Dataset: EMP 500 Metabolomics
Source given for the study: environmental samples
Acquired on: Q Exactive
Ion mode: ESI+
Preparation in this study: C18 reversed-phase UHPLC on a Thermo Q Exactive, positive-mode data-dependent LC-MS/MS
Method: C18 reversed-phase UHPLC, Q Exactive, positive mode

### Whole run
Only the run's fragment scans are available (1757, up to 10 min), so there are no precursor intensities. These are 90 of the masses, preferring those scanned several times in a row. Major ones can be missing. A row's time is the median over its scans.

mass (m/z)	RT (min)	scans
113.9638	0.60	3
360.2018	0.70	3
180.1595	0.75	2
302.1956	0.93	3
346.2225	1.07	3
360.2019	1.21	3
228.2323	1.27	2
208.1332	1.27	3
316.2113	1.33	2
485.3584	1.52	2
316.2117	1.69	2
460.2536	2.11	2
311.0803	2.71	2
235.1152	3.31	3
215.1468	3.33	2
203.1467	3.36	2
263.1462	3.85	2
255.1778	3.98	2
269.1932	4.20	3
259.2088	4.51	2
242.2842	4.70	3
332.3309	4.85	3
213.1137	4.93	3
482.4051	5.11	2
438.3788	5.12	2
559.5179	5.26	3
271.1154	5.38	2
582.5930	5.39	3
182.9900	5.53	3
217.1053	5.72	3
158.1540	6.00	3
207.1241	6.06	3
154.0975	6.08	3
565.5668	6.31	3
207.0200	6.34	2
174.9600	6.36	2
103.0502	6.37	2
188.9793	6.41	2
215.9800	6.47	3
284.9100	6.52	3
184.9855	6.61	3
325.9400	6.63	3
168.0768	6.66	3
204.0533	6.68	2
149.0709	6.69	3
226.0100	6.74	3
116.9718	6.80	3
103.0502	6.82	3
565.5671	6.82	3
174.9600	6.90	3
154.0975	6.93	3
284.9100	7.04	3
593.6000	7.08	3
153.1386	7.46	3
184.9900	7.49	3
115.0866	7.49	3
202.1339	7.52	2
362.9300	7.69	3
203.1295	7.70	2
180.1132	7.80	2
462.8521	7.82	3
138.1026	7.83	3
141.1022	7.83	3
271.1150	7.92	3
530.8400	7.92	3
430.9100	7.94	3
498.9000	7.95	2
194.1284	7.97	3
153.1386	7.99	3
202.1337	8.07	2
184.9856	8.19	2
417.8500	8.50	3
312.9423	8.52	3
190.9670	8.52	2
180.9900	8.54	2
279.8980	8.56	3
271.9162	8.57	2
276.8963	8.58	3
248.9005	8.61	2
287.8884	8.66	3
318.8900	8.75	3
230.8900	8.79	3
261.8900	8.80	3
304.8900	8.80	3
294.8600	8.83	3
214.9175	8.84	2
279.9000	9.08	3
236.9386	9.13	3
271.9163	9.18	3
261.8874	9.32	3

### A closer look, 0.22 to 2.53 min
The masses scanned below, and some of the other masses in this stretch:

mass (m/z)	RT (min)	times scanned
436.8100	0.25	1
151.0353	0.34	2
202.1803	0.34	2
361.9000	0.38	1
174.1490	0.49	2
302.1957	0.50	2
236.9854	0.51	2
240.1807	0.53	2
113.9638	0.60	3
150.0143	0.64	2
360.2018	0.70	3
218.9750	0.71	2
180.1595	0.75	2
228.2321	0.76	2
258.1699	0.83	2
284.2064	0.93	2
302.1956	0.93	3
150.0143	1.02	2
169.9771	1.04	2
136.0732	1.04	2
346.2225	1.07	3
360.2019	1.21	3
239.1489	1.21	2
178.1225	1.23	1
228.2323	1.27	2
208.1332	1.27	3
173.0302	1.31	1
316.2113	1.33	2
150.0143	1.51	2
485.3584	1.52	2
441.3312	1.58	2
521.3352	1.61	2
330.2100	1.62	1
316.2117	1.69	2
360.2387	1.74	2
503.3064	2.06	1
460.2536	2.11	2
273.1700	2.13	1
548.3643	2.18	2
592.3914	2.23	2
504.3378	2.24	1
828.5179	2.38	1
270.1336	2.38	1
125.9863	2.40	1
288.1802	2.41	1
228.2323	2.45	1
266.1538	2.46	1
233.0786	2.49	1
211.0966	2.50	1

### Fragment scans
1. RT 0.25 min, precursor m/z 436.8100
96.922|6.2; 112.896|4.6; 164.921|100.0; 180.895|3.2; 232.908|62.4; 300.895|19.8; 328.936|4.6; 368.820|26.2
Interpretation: Reads as inorganic or metal-containing ion. Confidence 0.80.

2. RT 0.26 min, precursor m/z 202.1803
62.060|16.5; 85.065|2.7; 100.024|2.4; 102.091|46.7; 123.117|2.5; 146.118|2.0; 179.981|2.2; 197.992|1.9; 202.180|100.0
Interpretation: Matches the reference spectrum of 4-Hydroxy-1-(2-hydroxyethyl)-2,2,6,6-tetramethylpiperidine. Formula C11H23NO2, ion [M+H]+, structure CC1(C)CC(O)CC(C)(C)N1CCO.
Peaks: 62.060: C2H8NO+; 85.065: C5H9O+; 102.091: C5H12NO+; 123.117: C9H15+; 146.118: C7H16NO2+ (C4H8 lost); 202.180: precursor

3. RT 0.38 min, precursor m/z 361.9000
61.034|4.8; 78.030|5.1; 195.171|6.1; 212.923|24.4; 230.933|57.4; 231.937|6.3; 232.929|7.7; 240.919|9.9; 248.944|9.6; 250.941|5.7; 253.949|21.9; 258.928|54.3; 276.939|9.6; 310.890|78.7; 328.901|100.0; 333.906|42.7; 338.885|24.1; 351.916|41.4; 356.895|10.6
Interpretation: Reads as inorganic or metal-containing ion. Confidence 0.65.

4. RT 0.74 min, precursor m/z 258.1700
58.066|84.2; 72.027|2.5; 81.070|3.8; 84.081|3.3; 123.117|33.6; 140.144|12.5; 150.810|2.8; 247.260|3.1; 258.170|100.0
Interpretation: Likely formula C13H23NO4 ([M+H]+, ion C13H24NO4+). Confidence 0.99.
Peaks: 58.066: C3H8N+; 81.070: C6H9+; 123.117: C9H15+; 140.144: C9H18N+; 258.170: precursor
Structure candidates for C13H23NO4 [M+H]+, most likely first: 4-oxo-4-(2,2,6,6-tetramethylpiperidin-4-yl)oxybutanoic acid, CC1(C)CC(OC(=O)CCC(=O)O)CC(C)(C)N1: 39%; COC(=O)CC(=O)OC1CC(C)(C)NC(C)(C)C1: 7%; none of these: 54%

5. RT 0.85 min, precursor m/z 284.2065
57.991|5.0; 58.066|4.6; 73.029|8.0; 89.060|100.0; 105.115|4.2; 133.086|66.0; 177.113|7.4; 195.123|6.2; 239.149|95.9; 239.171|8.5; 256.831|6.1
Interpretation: Likely formula C12H26O6 ([M+NH4]+, ion C12H30NO6+). Confidence 0.91. Likely class: Organooxygen compounds.
Peaks: 73.029: C3H5O2+; 89.060: C4H9O2+; 133.086: C6H13O3+; 195.123: C8H19O5+ (C4H11NO lost); 239.149: C10H23O6+ (C2H7N lost)
Structure candidates for C12H26O6 [M+NH4]+, most likely first: 3,6,9,12,15-Pentaoxaheptadecan-1-ol, CCOCCOCCOCCOCCOCCO: 54%; none of these: 46%

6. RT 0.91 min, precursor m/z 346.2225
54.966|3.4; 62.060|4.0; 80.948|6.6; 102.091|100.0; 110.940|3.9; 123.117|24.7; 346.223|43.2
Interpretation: Likely formula C17H31NO6 ([M+H]+, ion C17H32NO6+). Confidence 0.97.
Peaks: 62.060: C2H8NO+; 102.091: C5H12NO+; 123.117: C9H15+; 346.223: precursor
Structure candidates for C17H31NO6 [M+H]+, most likely first: CC1(C)CC(OC(=O)CCC(=O)OCCO)CC(C)(C)N1CCO (in silico): 16%; CC1(C)CC(OCCOC(=O)CCC(=O)O)CC(C)(C)N1CCO (in silico): 5%; none of these: 79%

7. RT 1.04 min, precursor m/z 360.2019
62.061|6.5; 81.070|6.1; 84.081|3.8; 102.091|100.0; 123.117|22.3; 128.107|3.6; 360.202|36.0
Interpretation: Likely formula C17H29NO7 ([M+H]+, ion C17H30NO7+). Confidence 0.92.
Peaks: 62.061: C2H8NO+; 81.070: C6H9+; 102.091: C5H12NO+; 123.117: C9H15+; 360.202: precursor
Structure candidates for C17H29NO7 [M+H]+, most likely first: CC1(C)CC(OC(=O)CC(CC(=O)O)C(=O)O)CC(C)(C)N1CCO (in silico): 13%; none of these: 87%

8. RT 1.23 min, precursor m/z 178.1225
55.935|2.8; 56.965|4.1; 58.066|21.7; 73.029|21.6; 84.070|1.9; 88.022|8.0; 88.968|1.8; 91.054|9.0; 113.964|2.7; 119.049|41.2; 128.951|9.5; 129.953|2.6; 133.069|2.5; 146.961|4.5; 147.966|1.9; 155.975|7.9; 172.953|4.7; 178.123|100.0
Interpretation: The ion is C11H16NO+. Confidence 1.00.
Peaks: 58.066: C3H8N+; 91.054: C7H7+ (C4H9NO lost); 119.049: C8H7O+ (C3H9N lost); 178.123: precursor
Structure candidates for C11H16NO [M]+, most likely first: trimethyl(phenacyl)azanium, C[N+](C)(C)CC(=O)c1ccccc1: 40%; (2-formylphenyl)methyl-trimethylazanium, C[N+](C)(C)Cc1ccccc1C=O: 14%; (3-formylphenyl)methyl-trimethylazanium, C[N+](C)(C)Cc1cccc(C=O)c1: 10%; (4-formylphenyl)methyl-trimethylazanium, C[N+](C)(C)Cc1ccc(C=O)cc1: 3%; none of these: 33%

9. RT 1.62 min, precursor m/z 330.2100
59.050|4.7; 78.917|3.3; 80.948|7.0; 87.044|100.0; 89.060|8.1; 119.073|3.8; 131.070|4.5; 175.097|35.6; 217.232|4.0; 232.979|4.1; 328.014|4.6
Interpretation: Best ion formula, uncertain: C13H32NO8+. Another ion of the same compound would help confirm this. Confidence 0.61.
Peaks: 59.050: C3H7O+; 87.044: C4H7O2+; 89.060: C4H9O2+; 131.070: C6H11O3+; 175.097: C8H15O4+

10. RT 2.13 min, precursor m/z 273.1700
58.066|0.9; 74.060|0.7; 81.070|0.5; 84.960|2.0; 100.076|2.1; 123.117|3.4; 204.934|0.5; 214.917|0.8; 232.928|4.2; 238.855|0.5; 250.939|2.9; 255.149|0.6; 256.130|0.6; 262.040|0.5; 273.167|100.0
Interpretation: Fragments with one fitting formula: 123.117 C9H15+, 81.070 C6H9+, 74.060 C3H8NO+, 58.066 C3H8N+.

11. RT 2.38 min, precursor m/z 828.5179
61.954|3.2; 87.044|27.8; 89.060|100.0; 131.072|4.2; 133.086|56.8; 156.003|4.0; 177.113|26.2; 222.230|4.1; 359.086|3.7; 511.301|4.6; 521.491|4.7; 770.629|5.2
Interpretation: [M+NH4]+ of C36H74O19; best candidate, uncertain: OCCOCCOCCOCCOCCOCCOCCOCCOCCOCCOCCOCCOCCOCCOCCOCCOCCOCCO. Confidence 0.69. Likely class: Organooxygen compounds.
Peaks: 87.044: C4H7O2+; 89.060: C4H9O2+; 133.086: C6H13O3+; 177.113: C8H17O4+; 521.491: C34H65O3+
Structure candidates for C36H74O19 [M+NH4]+, most likely first: OCCOCCOCCOCCOCCOCCOCCOCCOCCOCCOCCOCCOCCOCCOCCOCCOCCOCCO: 69%; none of these: 31%

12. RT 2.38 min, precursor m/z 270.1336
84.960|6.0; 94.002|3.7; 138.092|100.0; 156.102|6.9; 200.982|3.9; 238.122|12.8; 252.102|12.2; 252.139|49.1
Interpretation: Precursor loses C5H8O4 to 138.092. Fragments with one fitting formula: 156.102 C8H14NO2+.

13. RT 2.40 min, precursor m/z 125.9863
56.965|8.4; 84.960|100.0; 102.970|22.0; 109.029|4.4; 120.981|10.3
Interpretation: Reads as calcium adduct ion (CaC3H4NO2+). Confidence 0.65.

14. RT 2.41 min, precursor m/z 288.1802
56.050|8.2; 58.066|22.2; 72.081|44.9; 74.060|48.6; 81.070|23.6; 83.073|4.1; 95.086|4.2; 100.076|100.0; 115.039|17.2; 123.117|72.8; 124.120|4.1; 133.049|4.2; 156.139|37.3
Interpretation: [M+H]+ of C14H25NO5, probably COC(=O)CCC(=O)OC1CC(C)(C)N(O)C(C)(C)C1. Confidence 0.73.
Peaks: 56.050: C3H6N+; 58.066: C3H8N+; 72.081: C4H10N+; 74.060: C3H8NO+; 81.070: C6H9+; 95.086: C7H11+; 100.076: C5H10NO+; 115.039: C5H7O3+ (*C(=O)CCC(=O)OC); 123.117: C9H15+; 133.049: C5H9O4+ (*OC(=O)CCC(=O)OC); 156.139: C9H18NO+ (*C1CC(C)(C)N(O)C(C)(C)C1)
Structure candidates for C14H25NO5 [M+H]+, most likely first: COC(=O)CCC(=O)OC1CC(C)(C)N(O)C(C)(C)C1: 73%; none of these: 27%

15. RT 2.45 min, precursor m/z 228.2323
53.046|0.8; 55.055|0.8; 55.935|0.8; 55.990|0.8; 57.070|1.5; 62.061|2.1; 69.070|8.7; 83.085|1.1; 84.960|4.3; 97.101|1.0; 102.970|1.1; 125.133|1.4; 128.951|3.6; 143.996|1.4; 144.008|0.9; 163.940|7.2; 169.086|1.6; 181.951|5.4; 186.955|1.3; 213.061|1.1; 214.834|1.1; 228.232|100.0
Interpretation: Likely formula C14H29NO ([M+H]+, ion C14H30NO+).

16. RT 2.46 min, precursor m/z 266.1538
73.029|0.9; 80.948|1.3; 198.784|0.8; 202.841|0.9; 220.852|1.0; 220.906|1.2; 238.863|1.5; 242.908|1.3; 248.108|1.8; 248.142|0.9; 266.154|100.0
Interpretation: Best ion formula, uncertain: C18H20NO+. This scan alone may not settle the call.

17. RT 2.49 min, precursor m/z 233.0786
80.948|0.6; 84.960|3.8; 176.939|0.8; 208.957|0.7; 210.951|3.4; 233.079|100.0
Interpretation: The ion is C11H14NaO4+. This scan alone may not settle the call.

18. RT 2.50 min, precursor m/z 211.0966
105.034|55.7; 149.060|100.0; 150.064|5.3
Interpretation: [M+H]+ of C11H14O4; best candidate, uncertain: 2-(2-Hydroxyethoxy)ethyl benzoate, O=C(OCCOCCO)c1ccccc1. Confidence 0.68. Likely class: Benzene and substituted derivatives.
Peaks: 105.034: C7H5O+; 149.060: C9H9O2+ (C2H6O2 lost)
Structure candidates for C11H14O4 [M+H]+, most likely first: 2-(2-Hydroxyethoxy)ethyl benzoate, O=C(OCCOCCO)c1ccccc1: 68%; none of these: 32%

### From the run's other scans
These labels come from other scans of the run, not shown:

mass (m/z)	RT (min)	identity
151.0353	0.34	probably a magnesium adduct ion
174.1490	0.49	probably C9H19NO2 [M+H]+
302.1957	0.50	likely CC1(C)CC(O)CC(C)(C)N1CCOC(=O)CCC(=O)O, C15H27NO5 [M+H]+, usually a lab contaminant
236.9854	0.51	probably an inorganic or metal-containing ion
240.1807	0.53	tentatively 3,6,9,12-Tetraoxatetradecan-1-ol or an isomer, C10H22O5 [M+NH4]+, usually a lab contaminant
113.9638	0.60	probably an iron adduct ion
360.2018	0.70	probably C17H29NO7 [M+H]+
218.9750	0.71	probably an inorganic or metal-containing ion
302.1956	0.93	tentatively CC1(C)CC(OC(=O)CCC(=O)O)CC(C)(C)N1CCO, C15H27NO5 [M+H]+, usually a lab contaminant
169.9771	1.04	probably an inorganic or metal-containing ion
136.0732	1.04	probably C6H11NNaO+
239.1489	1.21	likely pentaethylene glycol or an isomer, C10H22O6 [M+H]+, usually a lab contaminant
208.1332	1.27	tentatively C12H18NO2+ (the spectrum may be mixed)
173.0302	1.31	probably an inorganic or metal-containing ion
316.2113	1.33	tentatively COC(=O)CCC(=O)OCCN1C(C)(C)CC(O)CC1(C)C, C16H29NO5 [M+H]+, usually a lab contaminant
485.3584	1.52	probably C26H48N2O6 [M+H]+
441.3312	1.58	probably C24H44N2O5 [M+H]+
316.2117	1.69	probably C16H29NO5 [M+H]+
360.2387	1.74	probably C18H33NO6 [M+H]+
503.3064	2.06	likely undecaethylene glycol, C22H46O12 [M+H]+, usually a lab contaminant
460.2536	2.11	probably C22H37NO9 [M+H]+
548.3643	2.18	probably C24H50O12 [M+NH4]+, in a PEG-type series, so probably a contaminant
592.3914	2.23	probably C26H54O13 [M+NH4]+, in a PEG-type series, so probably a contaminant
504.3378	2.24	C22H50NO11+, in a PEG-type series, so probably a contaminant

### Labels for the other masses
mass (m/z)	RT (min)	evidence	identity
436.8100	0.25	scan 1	probably an inorganic or metal-containing ion
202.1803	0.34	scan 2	putatively 4-Hydroxy-1-(2-hydroxyethyl)-2,2,6,6-tetramethylpiperidine, C11H23NO2 [M+H]+, usually a lab contaminant
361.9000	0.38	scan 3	probably an inorganic or metal-containing ion
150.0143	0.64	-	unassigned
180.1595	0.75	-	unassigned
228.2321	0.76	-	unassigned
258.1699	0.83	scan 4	probably C13H23NO4 [M+H]+
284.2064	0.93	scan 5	probably C12H26O6 [M+NH4]+
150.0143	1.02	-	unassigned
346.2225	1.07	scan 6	probably C17H31NO6 [M+H]+
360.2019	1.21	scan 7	probably C17H29NO7 [M+H]+
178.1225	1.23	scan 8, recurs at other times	C11H16NO+ (perhaps background, or a peak's tail)
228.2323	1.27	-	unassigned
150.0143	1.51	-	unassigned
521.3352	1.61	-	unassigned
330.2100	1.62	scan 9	tentatively C13H32NO8+
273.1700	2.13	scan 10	unassigned
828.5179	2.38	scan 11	tentatively OCCOCCOCCOCCOCCOCCOCCOCCOCCOCCOCCOCCOCCOCCOCCOCCOCCOCCO, C36H74O19 [M+NH4]+, usually a lab contaminant
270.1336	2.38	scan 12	unassigned
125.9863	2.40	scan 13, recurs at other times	probably a calcium adduct ion (perhaps background, or a peak's tail)
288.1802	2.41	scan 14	likely COC(=O)CCC(=O)OC1CC(C)(C)N(O)C(C)(C)C1, C14H25NO5 [M+H]+, usually a lab contaminant
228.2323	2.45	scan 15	probably C14H29NO [M+H]+
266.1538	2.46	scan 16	tentatively C18H20NO+
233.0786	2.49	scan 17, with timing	probably [M+Na]+ of the molecule that gives 211.0966 (tentatively 2-(2-Hydroxyethoxy)ethyl benzoate), usually a lab contaminant
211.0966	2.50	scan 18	tentatively 2-(2-Hydroxyethoxy)ethyl benzoate, C11H14O4 [M+H]+, usually a lab contaminant

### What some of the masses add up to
- At 2.50 min, 2 masses probably come from one molecule, tentatively 2-(2-Hydroxyethoxy)ethyl benzoate (C11H14O4), usually a lab contaminant: 211.0966 [M+H]+ and 233.0786 [M+Na]+.